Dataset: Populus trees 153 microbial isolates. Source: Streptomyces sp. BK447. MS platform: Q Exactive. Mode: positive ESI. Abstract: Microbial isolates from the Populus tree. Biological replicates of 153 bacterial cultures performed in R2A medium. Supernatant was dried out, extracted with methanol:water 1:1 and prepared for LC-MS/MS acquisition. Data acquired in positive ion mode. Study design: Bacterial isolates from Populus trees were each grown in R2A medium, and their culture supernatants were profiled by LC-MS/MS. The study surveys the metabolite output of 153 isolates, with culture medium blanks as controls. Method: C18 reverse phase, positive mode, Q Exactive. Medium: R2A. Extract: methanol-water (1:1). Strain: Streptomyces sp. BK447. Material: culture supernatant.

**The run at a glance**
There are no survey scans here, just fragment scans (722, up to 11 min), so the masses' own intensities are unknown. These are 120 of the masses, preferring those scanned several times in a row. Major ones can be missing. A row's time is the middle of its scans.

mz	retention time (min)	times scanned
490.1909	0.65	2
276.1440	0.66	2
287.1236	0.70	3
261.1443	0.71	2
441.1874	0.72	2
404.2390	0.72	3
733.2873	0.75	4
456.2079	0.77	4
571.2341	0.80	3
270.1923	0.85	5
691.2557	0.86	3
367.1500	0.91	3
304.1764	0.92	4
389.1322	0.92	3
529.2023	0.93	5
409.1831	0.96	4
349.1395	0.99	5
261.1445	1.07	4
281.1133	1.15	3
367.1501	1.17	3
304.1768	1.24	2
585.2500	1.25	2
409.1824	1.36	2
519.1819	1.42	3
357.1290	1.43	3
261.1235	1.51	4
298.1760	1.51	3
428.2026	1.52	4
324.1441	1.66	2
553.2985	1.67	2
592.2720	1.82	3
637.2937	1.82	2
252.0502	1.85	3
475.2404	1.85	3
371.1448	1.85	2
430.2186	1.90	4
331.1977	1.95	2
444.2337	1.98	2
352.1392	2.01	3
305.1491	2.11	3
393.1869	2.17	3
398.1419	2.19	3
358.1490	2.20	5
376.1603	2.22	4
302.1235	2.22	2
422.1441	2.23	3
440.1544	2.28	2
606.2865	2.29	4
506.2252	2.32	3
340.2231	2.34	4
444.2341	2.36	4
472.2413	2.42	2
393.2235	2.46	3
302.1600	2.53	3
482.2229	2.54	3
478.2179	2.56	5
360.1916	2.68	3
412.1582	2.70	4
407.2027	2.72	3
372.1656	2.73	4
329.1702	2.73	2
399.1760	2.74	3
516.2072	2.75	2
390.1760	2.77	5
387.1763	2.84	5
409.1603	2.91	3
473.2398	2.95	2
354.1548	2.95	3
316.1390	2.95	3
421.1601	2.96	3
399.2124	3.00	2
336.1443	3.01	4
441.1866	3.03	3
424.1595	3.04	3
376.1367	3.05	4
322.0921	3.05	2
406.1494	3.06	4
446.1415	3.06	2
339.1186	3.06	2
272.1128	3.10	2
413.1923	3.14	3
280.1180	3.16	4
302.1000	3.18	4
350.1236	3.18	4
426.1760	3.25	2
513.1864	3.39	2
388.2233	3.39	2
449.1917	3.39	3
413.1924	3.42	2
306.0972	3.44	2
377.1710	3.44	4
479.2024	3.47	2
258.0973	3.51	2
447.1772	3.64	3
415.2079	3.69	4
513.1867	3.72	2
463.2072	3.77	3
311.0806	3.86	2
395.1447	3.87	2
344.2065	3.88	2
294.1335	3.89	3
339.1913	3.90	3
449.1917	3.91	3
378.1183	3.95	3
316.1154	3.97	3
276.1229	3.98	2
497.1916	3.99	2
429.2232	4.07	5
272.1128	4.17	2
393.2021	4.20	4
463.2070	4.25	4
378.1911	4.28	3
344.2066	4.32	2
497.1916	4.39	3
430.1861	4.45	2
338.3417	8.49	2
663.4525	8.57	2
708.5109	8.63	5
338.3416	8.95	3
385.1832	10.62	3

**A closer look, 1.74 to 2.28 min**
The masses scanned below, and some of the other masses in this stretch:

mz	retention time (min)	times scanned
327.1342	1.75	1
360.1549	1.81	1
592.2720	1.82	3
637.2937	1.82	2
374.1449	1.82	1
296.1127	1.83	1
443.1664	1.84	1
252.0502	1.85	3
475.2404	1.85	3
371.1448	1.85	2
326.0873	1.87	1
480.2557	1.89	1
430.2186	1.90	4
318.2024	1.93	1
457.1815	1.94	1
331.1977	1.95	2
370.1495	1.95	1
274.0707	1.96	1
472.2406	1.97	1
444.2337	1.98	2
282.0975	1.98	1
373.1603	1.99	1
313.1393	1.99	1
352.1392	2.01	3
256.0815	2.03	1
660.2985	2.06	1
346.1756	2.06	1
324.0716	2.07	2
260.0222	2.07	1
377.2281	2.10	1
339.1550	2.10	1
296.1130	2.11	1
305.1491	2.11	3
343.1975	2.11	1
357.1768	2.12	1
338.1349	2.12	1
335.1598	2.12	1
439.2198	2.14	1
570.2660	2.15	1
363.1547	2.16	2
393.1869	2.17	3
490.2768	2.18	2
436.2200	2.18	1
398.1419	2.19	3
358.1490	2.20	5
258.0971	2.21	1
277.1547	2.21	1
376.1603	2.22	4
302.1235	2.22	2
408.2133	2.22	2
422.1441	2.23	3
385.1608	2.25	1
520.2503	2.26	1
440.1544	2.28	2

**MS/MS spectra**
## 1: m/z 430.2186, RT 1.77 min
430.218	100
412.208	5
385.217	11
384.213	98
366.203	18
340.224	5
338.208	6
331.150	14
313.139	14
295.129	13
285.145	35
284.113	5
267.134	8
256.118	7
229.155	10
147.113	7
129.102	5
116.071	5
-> Likely formula C19H31N3O8 ([M+H]+, ion C19H32N3O8+). (p = 0.97).
Peaks:
- m/z 430.218 C19H32N3O8+ (precursor)
- m/z 412.208 C19H30N3O7+ (H2O lost)
- m/z 384.213 C18H30N3O6+ (CH2O2 lost)
- m/z 366.203 C18H28N3O5+ (CH2O2 + H2O lost)
- m/z 340.224 C17H30N3O4+ (C2H2O4 lost)
- m/z 338.208 C17H28N3O4+ (C2H4O4 lost)
- m/z 331.150 C14H23N2O7+ (C5H9NO lost)
- m/z 313.139 C14H21N2O6+
- m/z 295.129 C14H19N2O5+
- m/z 285.145 C13H21N2O5+
- m/z 284.113 C13H18NO6+
- m/z 267.134 C13H19N2O4+
- m/z 256.118 C12H18NO5+
- m/z 229.155 C11H21N2O3+
- m/z 147.113 C6H15N2O2+
- m/z 129.102 C6H13N2O+
- m/z 116.071 C5H10NO2+

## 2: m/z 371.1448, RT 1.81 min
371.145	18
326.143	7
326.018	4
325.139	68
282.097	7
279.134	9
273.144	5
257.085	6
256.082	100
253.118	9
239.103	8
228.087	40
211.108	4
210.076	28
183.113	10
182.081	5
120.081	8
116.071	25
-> Likely formula C16H22N2O8 ([M+H]+, ion C16H23N2O8+). (p = 0.96). Class: Carboxylic acids and derivatives.
Peaks:
- m/z 371.145 C16H23N2O8+ (precursor)
- m/z 325.139 C15H21N2O6+ (CH2O2 lost)
- m/z 282.097 C13H16NO6+ (C3H7NO2 lost)
- m/z 279.134 C14H19N2O4+ (C2H4O4 lost)
- m/z 273.144 C12H21N2O5+ (C4H2O3 lost)
- m/z 256.082 C11H14NO6+
- m/z 253.118 C12H17N2O4+
- m/z 239.103 C11H15N2O4+
- m/z 228.087 C10H14NO5+
- m/z 211.108 C10H15N2O3+
- m/z 210.076 C10H12NO4+
- m/z 183.113 C9H15N2O2+
- m/z 182.081 C9H12NO3+
- m/z 116.071 C5H10NO2+

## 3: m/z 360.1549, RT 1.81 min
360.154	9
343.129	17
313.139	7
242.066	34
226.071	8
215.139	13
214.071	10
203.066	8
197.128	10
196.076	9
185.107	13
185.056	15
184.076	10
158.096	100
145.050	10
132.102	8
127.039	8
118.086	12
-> Likely formula C18H21N3O5 ([M+H]+, ion C18H22N3O5+). (p = 0.93).
Ranked candidates for C18H21N3O5 [M+H]+:
- CC1NC(C(=O)NC(CCC(=O)O)C(=O)O)Cc2c1[nH]c1ccccc21 (in silico) (0.14)
- none of these (0.86)
Peaks:
- m/z 360.154 C18H22N3O5+ (precursor)
- m/z 343.129 C18H19N2O5+ (NH3 lost)
- m/z 226.071 C10H12NO5+
- m/z 214.071 C9H12NO5+
- m/z 203.066 C7H11N2O5+
- m/z 197.128 C10H17N2O2+
- m/z 196.076 C13H10NO+
- m/z 185.107 C12H13N2+
- m/z 185.056 C7H9N2O4+
- m/z 184.076 C12H10NO+
- m/z 158.096 C11H12N+
- m/z 145.050 C6H9O4+
- m/z 132.102 C6H14NO2+
- m/z 127.039 C6H7O3+
- m/z 118.086 C5H12NO2+

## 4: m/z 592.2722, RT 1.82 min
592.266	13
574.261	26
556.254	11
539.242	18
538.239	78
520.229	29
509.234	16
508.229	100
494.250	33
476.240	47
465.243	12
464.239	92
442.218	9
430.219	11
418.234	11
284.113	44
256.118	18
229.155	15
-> Tentative composition C26H38N7O9+. A better scan would help confirm this. (p = 0.69).
Peaks:
- m/z 592.266 C26H38N7O9+ (precursor)
- m/z 574.261 C26H36N7O8+ (H2O lost)
- m/z 556.254 C26H34N7O7+ (2 H2O lost)
- m/z 442.218 C20H32N3O8+
- m/z 284.113 C13H18NO6+
- m/z 256.118 C12H18NO5+
- m/z 229.155 C11H21N2O3+

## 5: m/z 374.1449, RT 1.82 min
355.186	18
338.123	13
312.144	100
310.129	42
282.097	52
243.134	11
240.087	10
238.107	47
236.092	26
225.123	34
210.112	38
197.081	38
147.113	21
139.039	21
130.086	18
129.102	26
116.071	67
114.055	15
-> Tentative composition C16H24NO9+. (p = 0.80).
Peaks:
- m/z 338.123 C16H20NO7+ (2 H2O lost)
- m/z 312.144 C15H22NO6+ (CH2O3 lost)
- m/z 310.129 C15H20NO6+ (CH2O2 + H2O lost)
- m/z 282.097 C13H16NO6+ (C3H8O3 lost)
- m/z 240.087 C11H14NO5+
- m/z 238.107 C12H16NO4+
- m/z 236.092 C12H14NO4+
- m/z 210.112 C11H16NO3+
- m/z 197.081 C10H13O4+
- m/z 139.039 C7H7O3+
- m/z 130.086 C6H12NO2+
- m/z 116.071 C5H10NO2+
- m/z 114.055 C5H8NO2+

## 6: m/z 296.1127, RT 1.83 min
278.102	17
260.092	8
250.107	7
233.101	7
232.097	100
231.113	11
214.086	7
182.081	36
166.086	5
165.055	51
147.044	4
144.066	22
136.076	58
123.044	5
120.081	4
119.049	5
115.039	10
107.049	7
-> Likely formula C14H17NO6 ([M+H]+, ion C14H18NO6+). (p = 0.99).
Ranked candidates for C14H17NO6 [M+H]+:
- CC(CC(=O)O)C(=O)NC(Cc1ccc(O)cc1)C(=O)O (0.18)
- O=C(O)CCCC(=O)NC(Cc1ccc(O)cc1)C(=O)O (in silico) (0.12)
- none of these (0.70)
Peaks:
- m/z 278.102 C14H16NO5+ (H2O lost)
- m/z 260.092 C14H14NO4+ (2 H2O lost)
- m/z 250.107 C13H16NO4+ (CH2O2 lost)
- m/z 232.097 C13H14NO3+ (CH2O2 + H2O lost)
- m/z 214.086 C13H12NO2+
- m/z 182.081 C9H12NO3+
- m/z 166.086 C9H12NO2+
- m/z 165.055 C9H9O3+
- m/z 147.044 C9H7O2+
- m/z 144.066 C6H10NO3+
- m/z 136.076 C8H10NO+
- m/z 123.044 C7H7O2+
- m/z 119.049 C8H7O+
- m/z 115.039 C5H7O3+
- m/z 107.049 C7H7O+

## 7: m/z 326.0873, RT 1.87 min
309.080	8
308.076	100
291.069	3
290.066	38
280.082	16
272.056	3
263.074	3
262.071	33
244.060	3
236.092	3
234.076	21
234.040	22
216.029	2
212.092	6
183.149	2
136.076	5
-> Likely formula C14H15NO8 ([M+H]+, ion C14H16NO8+). (p = 0.96).
Peaks:
- m/z 308.076 C14H14NO7+ (H2O lost)
- m/z 290.066 C14H12NO6+ (2 H2O lost)
- m/z 280.082 C13H14NO6+ (CH2O2 lost)
- m/z 262.071 C13H12NO5+ (CH2O2 + H2O lost)
- m/z 234.076 C12H12NO4+ (C2H4O4 lost)
- m/z 234.040 C11H8NO5+ (C3H8O3 lost)
- m/z 212.092 C10H14NO4+
- m/z 136.076 C8H10NO+

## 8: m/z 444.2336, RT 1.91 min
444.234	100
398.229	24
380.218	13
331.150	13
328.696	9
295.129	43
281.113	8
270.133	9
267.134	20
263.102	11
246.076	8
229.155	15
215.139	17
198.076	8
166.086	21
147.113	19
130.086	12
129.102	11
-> Likely formula C20H33N3O8 ([M+H]+, ion C20H34N3O8+). (p = 0.82).
Peaks:
- m/z 444.234 C20H34N3O8+ (precursor)
- m/z 398.229 C19H32N3O6+ (CH2O2 lost)
- m/z 380.218 C19H30N3O5+ (CH2O2 + H2O lost)
- m/z 331.150 C14H23N2O7+
- m/z 295.129 C14H19N2O5+
- m/z 281.113 C13H17N2O5+
- m/z 270.133 C13H20NO5+
- m/z 267.134 C13H19N2O4+
- m/z 229.155 C11H21N2O3+
- m/z 215.139 C10H19N2O3+
- m/z 198.076 C9H12NO4+
- m/z 166.086 C9H12NO2+
- m/z 147.113 C6H15N2O2+
- m/z 130.086 C6H12NO2+
- m/z 129.102 C6H13N2O+

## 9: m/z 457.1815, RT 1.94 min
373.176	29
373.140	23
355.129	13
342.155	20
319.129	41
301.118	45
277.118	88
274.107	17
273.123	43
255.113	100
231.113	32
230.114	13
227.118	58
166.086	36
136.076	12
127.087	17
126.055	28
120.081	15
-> Likely formula C20H28N2O10 ([M+H]+, ion C20H29N2O10+). (p = 0.91).
Peaks:
- m/z 373.140 C19H21N2O6+
- m/z 355.129 C19H19N2O5+
- m/z 342.155 C16H24NO7+
- m/z 319.129 C16H19N2O5+
- m/z 277.118 C14H17N2O4+
- m/z 274.107 C15H16NO4+
- m/z 273.123 C15H17N2O3+
- m/z 231.113 C13H15N2O2+
- m/z 227.118 C14H15N2O+
- m/z 166.086 C9H12NO2+
- m/z 136.076 C8H10NO+
- m/z 127.087 C6H11N2O+
- m/z 126.055 C6H8NO2+

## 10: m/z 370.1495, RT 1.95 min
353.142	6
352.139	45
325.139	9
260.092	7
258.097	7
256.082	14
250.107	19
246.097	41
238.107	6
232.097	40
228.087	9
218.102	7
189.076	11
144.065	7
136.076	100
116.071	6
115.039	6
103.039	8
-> Ion formula C17H24NO8+; adduct and structure open. (p = 0.99).
Peaks:
- m/z 352.139 C17H22NO7+ (H2O lost)
- m/z 260.092 C14H14NO4+
- m/z 258.097 C11H16NO6+
- m/z 256.082 C11H14NO6+
- m/z 250.107 C13H16NO4+
- m/z 246.097 C10H16NO6+
- m/z 238.107 C12H16NO4+
- m/z 232.097 C13H14NO3+
- m/z 228.087 C10H14NO5+
- m/z 218.102 C9H16NO5+
- m/z 189.076 C8H13O5+
- m/z 144.065 C6H10NO3+
- m/z 136.076 C8H10NO+
- m/z 116.071 C5H10NO2+
- m/z 115.039 C5H7O3+
- m/z 103.039 C4H7O3+

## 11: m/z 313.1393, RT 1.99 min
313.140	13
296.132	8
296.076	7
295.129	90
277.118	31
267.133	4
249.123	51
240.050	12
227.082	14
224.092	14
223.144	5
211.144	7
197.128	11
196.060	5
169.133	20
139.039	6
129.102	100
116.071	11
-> Likely formula C14H20N2O6 ([M+H]+, ion C14H21N2O6+). (p = 0.84).
Peaks:
- m/z 313.140 C14H21N2O6+ (precursor)
- m/z 295.129 C14H19N2O5+ (H2O lost)
- m/z 277.118 C14H17N2O4+ (2 H2O lost)
- m/z 267.133 C13H19N2O4+ (CH2O2 lost)
- m/z 249.123 C13H17N2O3+ (CH2O2 + H2O lost)
- m/z 240.050 C10H10NO6+ (C4H11N lost)
- m/z 227.082 C13H11N2O2+
- m/z 224.092 C11H14NO4+ (C3H7NO2 lost)
- m/z 223.144 C12H19N2O2+ (C2H2O4 lost)
- m/z 211.144 C11H19N2O2+
- m/z 197.128 C10H17N2O2+
- m/z 196.060 C9H10NO4+
- m/z 169.133 C9H17N2O+
- m/z 139.039 C7H7O3+
- m/z 129.102 C6H13N2O+
- m/z 116.071 C5H10NO2+

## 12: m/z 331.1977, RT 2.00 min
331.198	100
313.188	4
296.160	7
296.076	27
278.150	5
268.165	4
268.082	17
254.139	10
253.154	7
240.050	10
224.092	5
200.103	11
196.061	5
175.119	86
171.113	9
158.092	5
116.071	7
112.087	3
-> Likely formula C14H26N4O5 ([M+H]+, ion C14H27N4O5+). (p = 0.91). Class: Carboxylic acids and derivatives.
Peaks:
- m/z 331.198 C14H27N4O5+ (precursor)
- m/z 313.188 C14H25N4O4+ (H2O lost)
- m/z 296.160 C14H22N3O4+ (H2O + NH3 lost)
- m/z 278.150 C14H20N3O3+ (2 H2O + NH3 lost)
- m/z 268.165 C13H22N3O3+ (CH5NO2 lost)
- m/z 254.139 C13H20NO4+ (CH7N3O lost)
- m/z 253.154 C13H21N2O3+ (CH6N2O2 lost)
- m/z 224.092 C11H14NO4+
- m/z 200.103 C8H14N3O3+
- m/z 175.119 C6H15N4O2+
- m/z 171.113 C8H15N2O2+
- m/z 158.092 C6H12N3O2+
- m/z 116.071 C5H10NO2+
- m/z 112.087 C5H10N3+

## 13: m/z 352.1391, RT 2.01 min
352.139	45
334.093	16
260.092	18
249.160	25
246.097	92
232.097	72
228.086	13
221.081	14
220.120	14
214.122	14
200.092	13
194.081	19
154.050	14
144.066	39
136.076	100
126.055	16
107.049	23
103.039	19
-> Ion formula C17H22NO7+; adduct and structure open. (p = 0.99).
Peaks:
- m/z 352.139 C17H22NO7+ (precursor)
- m/z 260.092 C14H14NO4+ (C3H8O3 lost)
- m/z 246.097 C10H16NO6+
- m/z 232.097 C13H14NO3+
- m/z 228.086 C10H14NO5+
- m/z 221.081 C12H13O4+
- m/z 214.122 C14H16NO+
- m/z 200.092 C9H14NO4+
- m/z 194.081 C10H12NO3+
- m/z 154.050 C7H8NO3+
- m/z 144.066 C6H10NO3+
- m/z 136.076 C8H10NO+
- m/z 126.055 C6H8NO2+
- m/z 107.049 C7H7O+
- m/z 103.039 C4H7O3+

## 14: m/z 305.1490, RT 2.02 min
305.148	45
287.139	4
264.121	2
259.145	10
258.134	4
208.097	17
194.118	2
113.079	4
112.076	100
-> Likely formula C16H20N2O4 ([M+H]+, ion C16H21N2O4+). (p = 0.97). Class: Carboxylic acids and derivatives.
Ranked candidates for C16H20N2O4 [M+H]+:
- CC(=O)N1CCCC1C(=O)NC(Cc1ccccc1)C(=O)O (0.23)
- CC(=O)NC(Cc1ccccc1)C(=O)N1CCCC1C(=O)O (0.04)
- none of these (0.73)
Peaks:
- m/z 305.148 C16H21N2O4+ (precursor)
- m/z 259.145 C15H19N2O2+ (CH2O2 lost)
- m/z 208.097 C11H14NO3+ (C5H7NO lost)
- m/z 112.076 C6H10NO+

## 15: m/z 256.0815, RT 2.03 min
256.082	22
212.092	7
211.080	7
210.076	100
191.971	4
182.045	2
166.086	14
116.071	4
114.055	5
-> Ion formula C11H14NO6+; adduct and structure open. (p = 1.00).
Peaks:
- m/z 256.082 C11H14NO6+ (precursor)
- m/z 212.092 C10H14NO4+ (CO2 lost)
- m/z 210.076 C10H12NO4+ (CH2O2 lost)
- m/z 166.086 C9H12NO2+ (C2H2O4 lost)
- m/z 114.055 C5H8NO2+

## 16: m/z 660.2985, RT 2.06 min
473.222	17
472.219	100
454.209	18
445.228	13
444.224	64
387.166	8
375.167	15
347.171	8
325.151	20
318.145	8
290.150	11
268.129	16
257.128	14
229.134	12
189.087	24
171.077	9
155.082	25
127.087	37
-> Likely formula C30H41N7O10 ([M+H]+, ion C30H42N7O10+). (p = 0.98).
Peaks:
- m/z 325.151 C14H21N4O5+
- m/z 318.145 C16H20N3O4+
- m/z 290.150 C15H20N3O3+
- m/z 268.129 C12H18N3O4+
- m/z 257.128 C15H17N2O2+
- m/z 229.134 C14H17N2O+
- m/z 189.087 C7H13N2O4+
- m/z 171.077 C7H11N2O3+
- m/z 155.082 C7H11N2O2+
- m/z 127.087 C6H11N2O+

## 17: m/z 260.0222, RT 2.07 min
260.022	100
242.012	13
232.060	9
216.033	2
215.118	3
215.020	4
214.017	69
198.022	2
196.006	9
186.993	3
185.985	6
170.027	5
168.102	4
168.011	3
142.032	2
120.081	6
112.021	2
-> Likely formula C9H9NO6S ([M+H]+, ion C9H10NO6S+). (p = 0.95). Class: Carboxylic acids and derivatives.
Peaks:
- m/z 260.022 C9H10NO6S+ (precursor)
- m/z 242.012 C9H8NO5S+ (H2O lost)
- m/z 214.017 C8H8NO4S+ (CH2O2 lost)
- m/z 196.006 C8H6NO3S+ (CH2O2 + H2O lost)
- m/z 185.985 C6H4NO4S+ (C3H6O2 lost)
- m/z 170.027 C7H8NO2S+ (C2H2O4 lost)
- m/z 168.011 C7H6NO2S+ (C2H4O4 lost)

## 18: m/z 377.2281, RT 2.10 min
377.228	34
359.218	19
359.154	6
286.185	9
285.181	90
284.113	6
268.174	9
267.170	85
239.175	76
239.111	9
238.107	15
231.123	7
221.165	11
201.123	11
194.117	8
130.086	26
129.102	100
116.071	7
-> Likely formula C17H32N2O7 ([M+H]+, ion C17H33N2O7+). (p = 0.86).
Peaks:
- m/z 377.228 C17H33N2O7+ (precursor)
- m/z 359.218 C17H31N2O6+ (H2O lost)
- m/z 285.181 C14H25N2O4+ (C3H8O3 lost)
- m/z 267.170 C14H23N2O3+
- m/z 239.175 C13H23N2O2+
- m/z 231.123 C11H19O5+
- m/z 201.123 C9H17N2O3+
- m/z 194.117 C11H16NO2+
- m/z 130.086 C6H12NO2+
- m/z 129.102 C6H13N2O+
- m/z 116.071 C5H10NO2+

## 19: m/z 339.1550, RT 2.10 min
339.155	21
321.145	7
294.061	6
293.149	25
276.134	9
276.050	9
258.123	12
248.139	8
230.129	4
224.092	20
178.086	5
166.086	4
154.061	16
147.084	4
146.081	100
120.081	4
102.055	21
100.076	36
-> Likely formula C16H22N2O6 ([M+H]+, ion C16H23N2O6+). (p = 0.94).
Peaks:
- m/z 339.155 C16H23N2O6+ (precursor)
- m/z 321.145 C16H21N2O5+ (H2O lost)
- m/z 293.149 C15H21N2O4+ (CH2O2 lost)
- m/z 224.092 C11H14NO4+
- m/z 178.086 C10H12NO2+
- m/z 166.086 C9H12NO2+
- m/z 146.081 C6H12NO3+
- m/z 102.055 C4H8NO2+
- m/z 100.076 C5H10NO+

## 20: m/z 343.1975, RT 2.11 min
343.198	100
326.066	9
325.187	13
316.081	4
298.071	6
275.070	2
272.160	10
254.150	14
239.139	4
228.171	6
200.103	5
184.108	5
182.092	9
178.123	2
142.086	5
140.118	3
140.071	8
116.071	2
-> Tentative composition C15H27N4O5+. (p = 0.88).
Peaks:
- m/z 343.198 C15H27N4O5+ (precursor)
- m/z 325.187 C15H25N4O4+ (H2O lost)
- m/z 272.160 C12H22N3O4+ (C3H5NO lost)
- m/z 254.150 C12H20N3O3+ (C3H7NO2 lost)
- m/z 239.139 C12H19N2O3+
- m/z 228.171 C11H22N3O2+
- m/z 200.103 C8H14N3O3+
- m/z 184.108 C8H14N3O2+
- m/z 182.092 C8H12N3O2+
- m/z 178.123 C11H16NO+
- m/z 142.086 C7H12NO2+
- m/z 140.118 C7H14N3+
- m/z 140.071 C7H10NO2+
- m/z 116.071 C5H10NO2+

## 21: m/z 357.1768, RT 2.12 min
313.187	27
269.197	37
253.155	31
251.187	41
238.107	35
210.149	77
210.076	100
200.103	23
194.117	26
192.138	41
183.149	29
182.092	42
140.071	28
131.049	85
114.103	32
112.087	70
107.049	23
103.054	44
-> Likely formula C15H24N4O6 ([M+H]+, ion C15H25N4O6+). A better scan would help confirm this. (p = 0.82).
Peaks:
- m/z 313.187 C14H25N4O4+ (CO2 lost)
- m/z 269.197 C13H25N4O2+ (C2O4 lost)
- m/z 253.155 C13H21N2O3+
- m/z 251.187 C13H23N4O+
- m/z 238.107 C12H16NO4+
- m/z 210.149 C12H20NO2+
- m/z 210.076 C10H12NO4+
- m/z 200.103 C8H14N3O3+
- m/z 194.117 C11H16NO2+
- m/z 192.138 C12H18NO+
- m/z 183.149 C10H19N2O+
- m/z 182.092 C8H12N3O2+
- m/z 140.071 C7H10NO2+
- m/z 131.049 C9H7O+
- m/z 114.103 C5H12N3+
- m/z 112.087 C5H10N3+
- m/z 107.049 C7H7O+
- m/z 103.054 C8H7+

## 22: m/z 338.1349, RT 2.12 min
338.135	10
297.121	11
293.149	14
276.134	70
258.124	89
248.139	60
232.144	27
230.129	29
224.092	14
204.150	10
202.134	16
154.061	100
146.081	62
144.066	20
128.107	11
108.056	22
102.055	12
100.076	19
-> Tentative composition C15H20N3O6+. (p = 0.75).
Peaks:
- m/z 338.135 C15H20N3O6+ (precursor)
- m/z 297.121 C14H19NO6+•
- m/z 276.134 C14H18N3O3+ (CH2O3 lost)
- m/z 258.124 C14H16N3O2+ (CH4O4 lost)
- m/z 248.139 C13H18N3O2+ (C2H2O4 lost)
- m/z 232.144 C13H18N3O+
- m/z 230.129 C13H16N3O+
- m/z 224.092 C11H14NO4+
- m/z 204.150 C12H18N3+
- m/z 202.134 C12H16N3+
- m/z 154.061 C6H8N3O2+
- m/z 146.081 C6H12NO3+
- m/z 144.066 C6H10NO3+
- m/z 128.107 C7H14NO+
- m/z 108.056 C5H6N3+
- m/z 102.055 C4H8NO2+
- m/z 100.076 C5H10NO+

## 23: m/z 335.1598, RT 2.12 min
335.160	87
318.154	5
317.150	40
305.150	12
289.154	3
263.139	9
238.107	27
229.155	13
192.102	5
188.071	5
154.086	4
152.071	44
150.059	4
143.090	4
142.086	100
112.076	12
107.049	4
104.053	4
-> Likely formula C17H22N2O5 ([M+H]+, ion C17H23N2O5+). (p = 0.98).
Peaks:
- m/z 335.160 C17H23N2O5+ (precursor)
- m/z 317.150 C17H21N2O4+ (H2O lost)
- m/z 305.150 C16H21N2O4+ (CH2O lost)
- m/z 263.139 C14H19N2O3+ (C3H4O2 lost)
- m/z 238.107 C12H16NO4+ (C5H7NO lost)
- m/z 192.102 C11H14NO2+
- m/z 188.071 C11H10NO2+
- m/z 154.086 C8H12NO2+
- m/z 152.071 C8H10NO2+
- m/z 142.086 C7H12NO2+
- m/z 112.076 C6H10NO+

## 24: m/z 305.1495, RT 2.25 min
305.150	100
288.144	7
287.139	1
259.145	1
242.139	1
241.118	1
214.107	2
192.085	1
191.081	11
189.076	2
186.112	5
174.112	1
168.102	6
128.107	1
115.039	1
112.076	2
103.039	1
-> Tentative composition C16H21N2O4+. (p = 0.84).
Peaks:
- m/z 305.150 C16H21N2O4+ (precursor)
- m/z 287.139 C16H19N2O3+ (H2O lost)
- m/z 259.145 C15H19N2O2+ (CH2O2 lost)
- m/z 241.118 C11H17N2O4+ (C5H4 lost)
- m/z 214.107 C10H16NO4+ (C6H5N lost)
- m/z 191.081 C10H11N2O2+
- m/z 186.112 C9H16NO3+
- m/z 174.112 C8H16NO3+
- m/z 168.102 C9H14NO2+
- m/z 128.107 C7H14NO+
- m/z 115.039 C5H7O3+
- m/z 112.076 C6H10NO+
- m/z 103.039 C4H7O3+

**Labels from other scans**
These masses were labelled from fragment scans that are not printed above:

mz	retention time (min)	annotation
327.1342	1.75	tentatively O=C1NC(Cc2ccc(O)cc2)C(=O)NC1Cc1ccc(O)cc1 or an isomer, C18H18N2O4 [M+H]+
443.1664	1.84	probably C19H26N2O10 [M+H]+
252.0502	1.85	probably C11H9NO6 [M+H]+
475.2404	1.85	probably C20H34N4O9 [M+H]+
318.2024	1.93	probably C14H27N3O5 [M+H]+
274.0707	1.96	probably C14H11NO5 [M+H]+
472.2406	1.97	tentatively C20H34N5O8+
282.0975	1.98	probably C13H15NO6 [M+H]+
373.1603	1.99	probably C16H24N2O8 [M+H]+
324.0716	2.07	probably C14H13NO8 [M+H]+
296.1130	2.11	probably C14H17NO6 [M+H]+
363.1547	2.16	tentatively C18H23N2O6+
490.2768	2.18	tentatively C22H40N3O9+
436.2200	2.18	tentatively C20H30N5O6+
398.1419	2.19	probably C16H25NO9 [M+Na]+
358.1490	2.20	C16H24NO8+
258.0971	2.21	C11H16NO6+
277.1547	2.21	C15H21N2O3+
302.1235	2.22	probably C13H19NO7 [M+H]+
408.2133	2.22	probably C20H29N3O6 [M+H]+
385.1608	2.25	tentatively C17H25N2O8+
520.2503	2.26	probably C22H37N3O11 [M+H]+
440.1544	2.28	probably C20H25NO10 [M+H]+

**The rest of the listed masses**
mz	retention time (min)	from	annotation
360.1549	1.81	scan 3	probably C18H21N3O5 [M+H]+
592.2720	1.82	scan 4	tentatively C26H38N7O9+
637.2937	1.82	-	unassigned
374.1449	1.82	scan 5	tentatively C16H24NO9+
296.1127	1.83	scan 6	probably C14H17NO6 [M+H]+
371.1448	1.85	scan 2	probably C16H22N2O8 [M+H]+
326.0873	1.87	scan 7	probably C14H15NO8 [M+H]+
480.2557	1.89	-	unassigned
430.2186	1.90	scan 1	probably C19H31N3O8 [M+H]+
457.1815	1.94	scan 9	probably C20H28N2O10 [M+H]+
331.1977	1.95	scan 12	probably C14H26N4O5 [M+H]+
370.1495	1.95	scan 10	C17H24NO8+
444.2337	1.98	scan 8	probably C20H33N3O8 [M+H]+
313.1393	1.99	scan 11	probably C14H20N2O6 [M+H]+
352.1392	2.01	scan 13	C17H22NO7+
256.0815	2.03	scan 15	C11H14NO6+
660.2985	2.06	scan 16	probably C30H41N7O10 [M+H]+
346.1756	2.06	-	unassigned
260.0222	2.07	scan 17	probably C9H9NO6S [M+H]+
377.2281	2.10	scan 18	probably C17H32N2O7 [M+H]+
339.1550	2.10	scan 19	probably C16H22N2O6 [M+H]+
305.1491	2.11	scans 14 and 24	probably C16H20N2O4 [M+H]+
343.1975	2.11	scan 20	tentatively C15H27N4O5+
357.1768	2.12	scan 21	probably C15H24N4O6 [M+H]+
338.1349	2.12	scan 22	tentatively C15H20N3O6+
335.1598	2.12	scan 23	probably C17H22N2O5 [M+H]+
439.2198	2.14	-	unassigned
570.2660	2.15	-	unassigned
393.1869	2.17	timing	probably [M+NH4]+ of the molecule that gives 398.1419 (C16H25NO9)
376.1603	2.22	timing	probably [M+H]+ of the molecule that gives 398.1419 (C16H25NO9)
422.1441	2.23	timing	probably [M+H-H2O]+ of the molecule that gives 440.1544 (C20H25NO10)

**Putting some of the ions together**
- At 2.19 min, 3 masses probably come from one molecule, C16H25NO9: 398.1419 [M+Na]+, 376.1603 [M+H]+ and 393.1869 [M+NH4]+.
- At 2.28 min, 2 masses probably come from one molecule, C20H25NO10: 440.1544 [M+H]+ and 422.1441 [M+H-H2O]+.